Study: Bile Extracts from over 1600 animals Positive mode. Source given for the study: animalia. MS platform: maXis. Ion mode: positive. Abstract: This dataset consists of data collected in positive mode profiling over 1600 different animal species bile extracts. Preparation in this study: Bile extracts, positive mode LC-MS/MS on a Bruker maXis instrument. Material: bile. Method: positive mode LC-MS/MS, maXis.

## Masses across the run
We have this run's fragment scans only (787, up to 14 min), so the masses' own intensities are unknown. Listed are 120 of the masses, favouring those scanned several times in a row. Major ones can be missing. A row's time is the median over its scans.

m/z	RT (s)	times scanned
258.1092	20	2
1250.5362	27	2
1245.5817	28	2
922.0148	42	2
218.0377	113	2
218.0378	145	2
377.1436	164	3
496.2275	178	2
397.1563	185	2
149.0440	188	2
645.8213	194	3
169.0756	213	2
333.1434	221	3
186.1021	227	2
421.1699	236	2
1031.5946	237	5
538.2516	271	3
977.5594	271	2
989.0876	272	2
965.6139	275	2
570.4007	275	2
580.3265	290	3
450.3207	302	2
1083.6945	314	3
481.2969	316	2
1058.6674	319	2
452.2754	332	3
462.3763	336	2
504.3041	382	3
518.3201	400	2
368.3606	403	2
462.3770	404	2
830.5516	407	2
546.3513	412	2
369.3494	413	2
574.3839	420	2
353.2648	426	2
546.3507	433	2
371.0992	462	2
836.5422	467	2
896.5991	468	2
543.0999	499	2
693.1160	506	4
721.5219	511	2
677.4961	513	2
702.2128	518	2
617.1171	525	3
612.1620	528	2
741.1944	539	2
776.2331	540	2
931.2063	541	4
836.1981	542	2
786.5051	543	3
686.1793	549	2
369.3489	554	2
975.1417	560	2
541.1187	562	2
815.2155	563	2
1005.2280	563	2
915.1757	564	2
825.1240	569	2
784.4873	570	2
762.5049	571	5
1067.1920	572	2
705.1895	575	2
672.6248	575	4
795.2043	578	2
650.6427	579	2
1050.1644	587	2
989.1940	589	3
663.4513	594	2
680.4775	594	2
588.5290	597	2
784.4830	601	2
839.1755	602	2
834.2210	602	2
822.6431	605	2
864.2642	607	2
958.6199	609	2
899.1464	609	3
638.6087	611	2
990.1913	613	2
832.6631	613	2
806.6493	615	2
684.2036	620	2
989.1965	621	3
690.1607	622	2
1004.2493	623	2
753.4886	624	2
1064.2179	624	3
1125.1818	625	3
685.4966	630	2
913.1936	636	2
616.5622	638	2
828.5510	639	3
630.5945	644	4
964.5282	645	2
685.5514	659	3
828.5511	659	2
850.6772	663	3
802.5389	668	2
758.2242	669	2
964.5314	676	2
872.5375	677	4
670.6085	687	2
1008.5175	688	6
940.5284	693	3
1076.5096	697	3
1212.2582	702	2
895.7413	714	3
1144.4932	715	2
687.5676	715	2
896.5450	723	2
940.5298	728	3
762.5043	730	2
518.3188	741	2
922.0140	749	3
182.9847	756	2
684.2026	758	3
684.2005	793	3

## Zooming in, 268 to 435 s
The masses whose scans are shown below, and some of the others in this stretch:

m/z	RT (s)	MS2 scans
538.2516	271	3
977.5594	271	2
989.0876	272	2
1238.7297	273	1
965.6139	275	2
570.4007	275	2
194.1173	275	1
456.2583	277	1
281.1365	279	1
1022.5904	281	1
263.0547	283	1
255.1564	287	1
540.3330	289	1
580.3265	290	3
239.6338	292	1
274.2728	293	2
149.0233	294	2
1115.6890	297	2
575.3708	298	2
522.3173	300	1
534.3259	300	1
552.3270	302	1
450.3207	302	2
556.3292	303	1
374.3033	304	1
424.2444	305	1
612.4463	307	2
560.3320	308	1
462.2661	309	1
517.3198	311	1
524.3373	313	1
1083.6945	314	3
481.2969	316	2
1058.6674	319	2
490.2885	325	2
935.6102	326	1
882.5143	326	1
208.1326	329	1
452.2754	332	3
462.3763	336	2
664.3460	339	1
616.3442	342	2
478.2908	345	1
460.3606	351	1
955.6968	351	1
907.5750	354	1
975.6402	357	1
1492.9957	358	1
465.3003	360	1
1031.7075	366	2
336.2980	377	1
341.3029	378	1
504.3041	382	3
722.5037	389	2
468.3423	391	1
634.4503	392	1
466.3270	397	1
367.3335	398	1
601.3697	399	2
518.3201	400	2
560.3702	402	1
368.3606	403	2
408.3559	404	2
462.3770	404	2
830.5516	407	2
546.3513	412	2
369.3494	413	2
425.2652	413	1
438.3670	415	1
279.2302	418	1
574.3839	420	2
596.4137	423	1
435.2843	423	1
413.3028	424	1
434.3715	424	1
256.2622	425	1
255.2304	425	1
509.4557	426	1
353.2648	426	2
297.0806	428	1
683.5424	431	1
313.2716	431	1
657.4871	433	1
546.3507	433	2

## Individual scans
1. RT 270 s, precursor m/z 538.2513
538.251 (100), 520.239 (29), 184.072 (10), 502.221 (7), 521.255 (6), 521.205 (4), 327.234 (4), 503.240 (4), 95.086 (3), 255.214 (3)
Fragments with one fitting formula: 95.086 C7H11+. Ranked ion formulas (unconfirmed): C27H35F3N3O5+, score 0.11. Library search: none.

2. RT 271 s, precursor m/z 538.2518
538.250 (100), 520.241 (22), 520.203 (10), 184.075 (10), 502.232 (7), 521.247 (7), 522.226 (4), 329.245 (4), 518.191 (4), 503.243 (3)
Neutral losses: H2O to 520.241, 2 H2O to 502.232. Formula: undetermined. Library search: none.

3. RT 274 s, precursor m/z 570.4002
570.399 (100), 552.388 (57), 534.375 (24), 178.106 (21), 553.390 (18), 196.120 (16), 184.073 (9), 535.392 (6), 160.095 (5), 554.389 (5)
Ion C31H56NO8+, likely [M+H]+ of C31H55NO8; structure open. Estimated probability 1.00.
Chance of each structure for C31H55NO8 [M+H]+:
- CC(CCC(=O)N(C)CC(O)C(O)C(O)C(O)CO)C1CCC2C3C(O)CC4CC(O)CCC4(C)C3CCC12C: 0.43
- CC(CCC(=O)N(C)CC(O)C(O)C(O)C(O)CO)C1CCC2C3CCC4CC(O)CCC4(C)C3CC(O)C12C (in silico): 0.13
- none of these: 0.44
Annotated peaks:
- 570.399 = C31H56NO8+ (precursor)
- 552.388 = C31H54NO7+
- 534.375 = C31H52NO6+
- 178.106 = C7H16NO4+

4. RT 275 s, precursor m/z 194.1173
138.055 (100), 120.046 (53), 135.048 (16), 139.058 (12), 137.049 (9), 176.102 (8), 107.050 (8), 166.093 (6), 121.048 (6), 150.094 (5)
Tentative composition C11H16NO2+. This spectrum alone may not be enough to confirm it. Estimated probability 0.83.
Chance of each structure for C11H15NO2 [M+H]+:
- Butyl 4-aminobenzoate, CCCCOC(=O)c1ccc(N)cc1: 0.14
- Isobutamben, CC(C)COC(=O)c1ccc(N)cc1: 0.09
- none of these: 0.77
Annotated peaks:
- 138.055 = C7H8NO2+

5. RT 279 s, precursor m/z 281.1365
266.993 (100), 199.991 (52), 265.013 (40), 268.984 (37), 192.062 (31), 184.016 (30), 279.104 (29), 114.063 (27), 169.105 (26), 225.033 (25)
Tentative composition C15H21O5+. A better scan would help confirm this. Some main peaks are unassigned, so the spectrum may be mixed.

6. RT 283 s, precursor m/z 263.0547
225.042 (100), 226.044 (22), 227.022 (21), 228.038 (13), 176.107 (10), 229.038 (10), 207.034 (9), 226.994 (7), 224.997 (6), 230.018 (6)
Likely siloxane background ion. Estimated probability 0.95.

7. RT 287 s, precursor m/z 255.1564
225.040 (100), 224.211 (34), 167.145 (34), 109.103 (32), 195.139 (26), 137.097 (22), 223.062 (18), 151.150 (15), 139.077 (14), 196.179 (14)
Tentative composition C14H23O4+. A better scan would help confirm this. Some main peaks are unassigned, so the spectrum may be mixed.

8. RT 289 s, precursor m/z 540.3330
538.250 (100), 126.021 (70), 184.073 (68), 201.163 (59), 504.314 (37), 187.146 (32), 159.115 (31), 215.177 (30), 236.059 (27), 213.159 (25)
Neutral losses: 2 H2O to 504.314. Formula: undetermined. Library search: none.

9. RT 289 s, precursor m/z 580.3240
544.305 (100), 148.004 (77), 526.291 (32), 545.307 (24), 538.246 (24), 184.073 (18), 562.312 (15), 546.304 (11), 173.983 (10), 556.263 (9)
Ion C29H51NNaO7S+, likely [M+Na]+ of C29H51NO7S; structure open. Estimated probability 0.82. Likely class: Steroids and steroid derivatives.
Annotated peaks:
- 173.983 = C3H5NNaO4S+

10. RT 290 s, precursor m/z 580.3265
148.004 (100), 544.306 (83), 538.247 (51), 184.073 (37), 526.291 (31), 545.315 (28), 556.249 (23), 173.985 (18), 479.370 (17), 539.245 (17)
Neutral losses: 2 H2O to 544.306. Formula: undetermined. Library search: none.

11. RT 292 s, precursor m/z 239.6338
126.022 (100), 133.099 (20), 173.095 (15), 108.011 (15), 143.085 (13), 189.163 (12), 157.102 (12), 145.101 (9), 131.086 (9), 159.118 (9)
Formula: undetermined. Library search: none.

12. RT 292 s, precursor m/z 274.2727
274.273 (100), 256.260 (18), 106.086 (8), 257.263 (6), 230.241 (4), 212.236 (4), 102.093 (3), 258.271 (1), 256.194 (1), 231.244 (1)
Tentative composition C16H36NO2+. A better scan would help confirm this.

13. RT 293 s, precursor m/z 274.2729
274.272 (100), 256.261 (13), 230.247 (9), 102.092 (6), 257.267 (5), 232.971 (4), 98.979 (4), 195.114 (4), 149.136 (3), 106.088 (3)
Ion C16H36NO2+, likely [M+H]+ of C16H35NO2; structure open.

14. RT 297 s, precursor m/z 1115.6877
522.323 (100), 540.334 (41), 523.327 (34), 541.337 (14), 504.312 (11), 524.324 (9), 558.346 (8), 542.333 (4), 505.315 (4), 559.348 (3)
Tentative composition C58H103N2O14S2+. Another ion of the same compound would help confirm this. Some main peaks are unassigned, so the spectrum may be mixed.

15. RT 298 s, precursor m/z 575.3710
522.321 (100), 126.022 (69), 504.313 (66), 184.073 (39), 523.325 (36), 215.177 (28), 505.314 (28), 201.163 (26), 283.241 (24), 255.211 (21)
Formula: undetermined. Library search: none.

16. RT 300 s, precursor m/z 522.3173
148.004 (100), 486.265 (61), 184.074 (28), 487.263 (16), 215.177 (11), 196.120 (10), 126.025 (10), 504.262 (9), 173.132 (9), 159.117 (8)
Fragments with one fitting formula: 173.132 C13H17+, 159.117 C12H15+. Formula: undetermined. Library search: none.

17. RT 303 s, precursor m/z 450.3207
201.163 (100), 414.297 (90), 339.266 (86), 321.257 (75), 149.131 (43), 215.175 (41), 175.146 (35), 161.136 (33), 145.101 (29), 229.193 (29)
[M+H]+ of C26H43NO5, probably Glycoursodeoxycholic acid, CC(CCC(=O)NCC(=O)O)C1CCC2C3C(O)CC4CC(O)CCC4(C)C3CCC12C. Estimated probability 0.81. Likely class: Steroids and steroid derivatives.
Chance of each structure for C26H43NO5 [M+H]+:
- Glycoursodeoxycholic acid, CC(CCC(=O)NCC(=O)O)C1CCC2C3C(O)CC4CC(O)CCC4(C)C3CCC12C: 0.81
- glycodeoxycholic acid, CC(CCC(=O)NCC(=O)O)C1CCC2C3CCC4CC(O)CCC4(C)C3CC(O)C12C: 0.03
- none of these: 0.16
Annotated peaks:
- 414.297 = C26H40NO3+
- 339.266 = C24H35O+
- 321.257 = C24H33+
- 229.193 = C17H25+
- 201.163 = C15H21+
- 149.131 = C11H17+
- 145.101 = C11H13+

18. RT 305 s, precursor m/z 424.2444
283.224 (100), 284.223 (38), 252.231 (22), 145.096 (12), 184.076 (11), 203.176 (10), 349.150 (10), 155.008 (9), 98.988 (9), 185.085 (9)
The ion is C19H39NO7P+.

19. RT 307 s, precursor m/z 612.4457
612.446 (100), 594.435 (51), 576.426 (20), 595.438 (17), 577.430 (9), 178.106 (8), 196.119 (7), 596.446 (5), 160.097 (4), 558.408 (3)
Neutral losses: H2O to 594.435, 2 H2O to 576.426. Formula: undetermined. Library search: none.

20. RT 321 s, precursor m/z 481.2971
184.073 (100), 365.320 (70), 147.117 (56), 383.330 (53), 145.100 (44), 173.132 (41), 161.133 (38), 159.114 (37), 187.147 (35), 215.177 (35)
Fragments with one fitting formula: 173.132 C13H17+, 161.133 C12H17+, 147.117 C11H15+. Formula: undetermined. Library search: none.

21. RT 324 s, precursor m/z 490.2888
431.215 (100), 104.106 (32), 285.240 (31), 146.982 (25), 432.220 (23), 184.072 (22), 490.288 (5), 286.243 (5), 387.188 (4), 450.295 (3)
A weak lead: LPC 14:0, C22H46NO7P, [M+Na]+. Estimated probability 0.69.
Annotated peaks:
- 490.288 = C22H46NNaO7P+ (precursor)
- 431.215 = C19H37NaO7P+
- 146.982 = C2H5NaO4P+
- 104.106 = C5H14NO+

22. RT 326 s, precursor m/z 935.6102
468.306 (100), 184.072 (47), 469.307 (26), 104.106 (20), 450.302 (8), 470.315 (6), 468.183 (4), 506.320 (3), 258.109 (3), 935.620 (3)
Elutes with scan 21, and the two masses fit one molecule, C22H46NO7P, as [M+Na]+ there and [2M+H]+ here. That would make the ion C44H93N2O14P2+.
Annotated peaks:
- 468.306 = C22H47NO7P+
- 104.106 = C5H14NO+

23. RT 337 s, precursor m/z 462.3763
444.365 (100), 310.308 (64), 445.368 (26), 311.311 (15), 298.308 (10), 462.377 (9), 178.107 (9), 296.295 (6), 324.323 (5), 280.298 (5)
Ion C25H52NO6+, likely [M+H]+ of C25H51NO6; structure open. Estimated probability 0.95.
Annotated peaks:
- 462.377 = C25H52NO6+ (precursor)
- 444.365 = C25H50NO5+
- 310.308 = C20H40NO+
- 298.308 = C19H40NO+
- 296.295 = C19H38NO+
- 280.298 = C19H38N+
- 178.107 = C7H16NO4+

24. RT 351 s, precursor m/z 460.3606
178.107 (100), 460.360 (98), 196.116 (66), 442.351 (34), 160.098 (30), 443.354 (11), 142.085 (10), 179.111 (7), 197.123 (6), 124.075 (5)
Ion C25H50NO6+, likely [M+H]+ of C25H49NO6; structure open. Estimated probability 0.97.
Annotated peaks:
- 460.360 = C25H50NO6+ (precursor)
- 442.351 = C25H48NO5+
- 196.116 = C7H18NO5+
- 178.107 = C7H16NO4+
- 142.085 = C7H12NO2+
- 124.075 = C7H10NO+

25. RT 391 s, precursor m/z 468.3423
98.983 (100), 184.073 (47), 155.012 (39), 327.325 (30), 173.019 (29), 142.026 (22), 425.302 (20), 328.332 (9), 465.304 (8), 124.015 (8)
The ion is C23H51NO6P+. Estimated probability 1.00.
Annotated peaks:
- 425.302 = C21H46O6P+
- 327.325 = C21H43O2+
- 142.026 = C2H9NO4P+
- 124.015 = C2H7NO3P+
- 98.983 = H4O4P+

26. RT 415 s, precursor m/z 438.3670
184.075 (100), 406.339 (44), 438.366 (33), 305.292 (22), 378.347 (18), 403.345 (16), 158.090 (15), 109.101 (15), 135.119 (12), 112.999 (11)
Neutral losses: C2H4O2 to 378.347. Fragments with one fitting formula: 109.101 C8H13+. Formula: undetermined. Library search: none.

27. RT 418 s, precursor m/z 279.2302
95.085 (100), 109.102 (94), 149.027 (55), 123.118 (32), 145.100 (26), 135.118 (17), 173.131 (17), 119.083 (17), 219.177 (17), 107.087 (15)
The ion is C18H31O2+. Estimated probability 1.00.
Annotated peaks:
- 145.100 = C11H13+
- 123.118 = C9H15+
- 109.102 = C8H13+
- 95.085 = C7H11+

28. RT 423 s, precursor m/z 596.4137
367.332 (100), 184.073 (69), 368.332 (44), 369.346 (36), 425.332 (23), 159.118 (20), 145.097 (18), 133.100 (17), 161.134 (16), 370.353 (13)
Fragments with one fitting formula: 145.097 C6H13N2O2+, 133.100 C10H13+. Formula: undetermined. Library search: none.

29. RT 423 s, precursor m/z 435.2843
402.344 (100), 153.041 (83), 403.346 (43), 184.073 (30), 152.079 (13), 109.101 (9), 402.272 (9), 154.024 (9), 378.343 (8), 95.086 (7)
The ion is C27H40NaO3+. Another ion of the same compound would help confirm this. Some main peaks are unassigned, so the spectrum may be mixed.

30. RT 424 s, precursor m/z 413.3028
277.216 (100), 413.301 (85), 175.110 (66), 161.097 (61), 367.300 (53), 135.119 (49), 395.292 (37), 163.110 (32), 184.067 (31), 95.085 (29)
Neutral losses: H2O to 395.292, CH2O2 to 367.300. Fragments with one fitting formula: 95.085 C7H11+. Formula: undetermined. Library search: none.

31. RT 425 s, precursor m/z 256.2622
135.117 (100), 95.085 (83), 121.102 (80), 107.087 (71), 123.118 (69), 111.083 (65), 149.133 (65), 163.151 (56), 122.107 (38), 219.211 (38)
Formula: undetermined. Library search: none.

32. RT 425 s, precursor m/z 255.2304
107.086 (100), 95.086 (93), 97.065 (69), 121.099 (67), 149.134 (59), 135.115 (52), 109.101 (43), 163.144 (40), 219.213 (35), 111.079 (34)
The ion is C16H31O2+. A better scan would help confirm this.

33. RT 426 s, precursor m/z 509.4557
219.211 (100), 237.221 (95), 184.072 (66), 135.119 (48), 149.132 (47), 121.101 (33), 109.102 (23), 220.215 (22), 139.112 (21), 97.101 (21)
Fragments with one fitting formula: 149.132 C11H17+, 139.112 C9H15O+, 121.101 C9H13+, 109.102 C8H13+, 97.101 C7H13+. Formula: undetermined. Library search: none.

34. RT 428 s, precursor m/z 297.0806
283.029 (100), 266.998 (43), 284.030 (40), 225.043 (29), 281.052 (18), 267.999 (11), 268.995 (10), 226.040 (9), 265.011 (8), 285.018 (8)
Likely siloxane background ion. A better scan would help confirm this. Estimated probability 0.92.

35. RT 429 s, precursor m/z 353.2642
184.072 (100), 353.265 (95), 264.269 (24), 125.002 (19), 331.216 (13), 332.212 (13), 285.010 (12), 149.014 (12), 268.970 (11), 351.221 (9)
Formula: undetermined. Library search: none.

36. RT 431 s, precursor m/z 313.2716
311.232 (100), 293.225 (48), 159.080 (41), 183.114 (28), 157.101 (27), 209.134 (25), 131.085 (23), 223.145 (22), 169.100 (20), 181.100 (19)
Tentative composition C19H37O3+. A better scan would help confirm this. Some main peaks are unassigned, so the spectrum may be mixed.

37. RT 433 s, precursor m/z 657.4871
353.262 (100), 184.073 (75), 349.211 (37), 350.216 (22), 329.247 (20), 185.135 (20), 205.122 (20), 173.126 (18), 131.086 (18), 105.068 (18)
Fragments with one fitting formula: 131.086 C10H11+. Formula: undetermined. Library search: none.

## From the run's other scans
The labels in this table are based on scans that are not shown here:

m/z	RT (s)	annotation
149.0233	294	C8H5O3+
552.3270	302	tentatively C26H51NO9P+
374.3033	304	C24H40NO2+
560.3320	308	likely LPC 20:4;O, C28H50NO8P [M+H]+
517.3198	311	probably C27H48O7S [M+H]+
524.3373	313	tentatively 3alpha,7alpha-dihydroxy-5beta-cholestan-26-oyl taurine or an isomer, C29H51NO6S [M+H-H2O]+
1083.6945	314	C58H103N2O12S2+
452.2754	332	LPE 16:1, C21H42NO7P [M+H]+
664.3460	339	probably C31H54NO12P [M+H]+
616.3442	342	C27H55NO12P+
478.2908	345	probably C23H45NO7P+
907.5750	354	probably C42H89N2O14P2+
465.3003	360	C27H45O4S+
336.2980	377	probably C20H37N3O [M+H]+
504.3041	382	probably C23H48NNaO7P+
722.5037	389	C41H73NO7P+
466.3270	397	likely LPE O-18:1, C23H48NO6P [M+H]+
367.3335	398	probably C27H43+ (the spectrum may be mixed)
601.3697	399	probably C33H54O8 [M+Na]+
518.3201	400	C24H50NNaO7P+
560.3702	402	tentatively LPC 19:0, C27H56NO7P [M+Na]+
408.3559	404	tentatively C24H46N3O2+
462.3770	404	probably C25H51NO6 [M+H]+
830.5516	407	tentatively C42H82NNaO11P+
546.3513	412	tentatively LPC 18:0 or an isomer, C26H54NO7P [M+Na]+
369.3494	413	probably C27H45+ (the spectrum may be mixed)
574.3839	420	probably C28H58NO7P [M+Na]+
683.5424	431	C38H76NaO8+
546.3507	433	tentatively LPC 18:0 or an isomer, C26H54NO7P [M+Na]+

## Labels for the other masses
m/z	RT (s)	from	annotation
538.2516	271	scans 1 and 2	unknown
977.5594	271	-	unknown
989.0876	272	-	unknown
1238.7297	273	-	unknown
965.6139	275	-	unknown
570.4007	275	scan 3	probably C31H55NO8 [M+H]+
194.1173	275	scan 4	tentatively C11H16NO2+
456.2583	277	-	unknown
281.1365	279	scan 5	tentatively C15H21O5+ (the spectrum may be mixed)
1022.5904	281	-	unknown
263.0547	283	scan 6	probably a siloxane background ion
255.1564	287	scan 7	tentatively C14H23O4+ (the spectrum may be mixed)
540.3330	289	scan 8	unknown
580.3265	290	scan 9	probably C29H51NO7S [M+Na]+
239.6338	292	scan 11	unknown
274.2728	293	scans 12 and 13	probably C16H35NO2 [M+H]+
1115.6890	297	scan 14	tentatively C58H103N2O14S2+ (the spectrum may be mixed)
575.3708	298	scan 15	unknown
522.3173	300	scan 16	unknown
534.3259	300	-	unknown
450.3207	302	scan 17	likely Glycoursodeoxycholic acid, C26H43NO5 [M+H]+
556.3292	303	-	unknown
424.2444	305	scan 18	probably C19H39NO7P+
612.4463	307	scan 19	unknown
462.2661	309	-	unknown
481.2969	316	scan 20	unknown
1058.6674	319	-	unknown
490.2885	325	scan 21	tentatively LPC 14:0, C22H46NO7P [M+Na]+
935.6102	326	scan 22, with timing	probably [2M+H]+ of the molecule that gives 490.2885 (tentatively LPC 14:0)
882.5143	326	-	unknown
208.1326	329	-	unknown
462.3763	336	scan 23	probably C25H51NO6 [M+H]+
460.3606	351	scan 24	probably C25H49NO6 [M+H]+
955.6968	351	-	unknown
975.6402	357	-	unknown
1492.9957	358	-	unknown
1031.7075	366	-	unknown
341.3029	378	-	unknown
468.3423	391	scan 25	C23H51NO6P+
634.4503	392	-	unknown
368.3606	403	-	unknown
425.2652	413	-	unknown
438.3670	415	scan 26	unknown
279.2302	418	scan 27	C18H31O2+
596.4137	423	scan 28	unknown
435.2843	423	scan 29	probably C27H40NaO3+ (the spectrum may be mixed)
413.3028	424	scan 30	unknown
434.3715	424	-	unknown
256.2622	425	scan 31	unknown
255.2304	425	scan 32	probably C16H31O2+
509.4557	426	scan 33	unknown
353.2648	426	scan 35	unknown
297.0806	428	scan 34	probably a siloxane background ion
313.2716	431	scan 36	tentatively C19H37O3+ (the spectrum may be mixed)
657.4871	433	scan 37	unknown

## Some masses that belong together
- At 325 s, 2 masses probably come from one molecule, tentatively LPC 14:0 (C22H46NO7P): 490.2885 [M+Na]+ and 935.6102 [2M+H]+.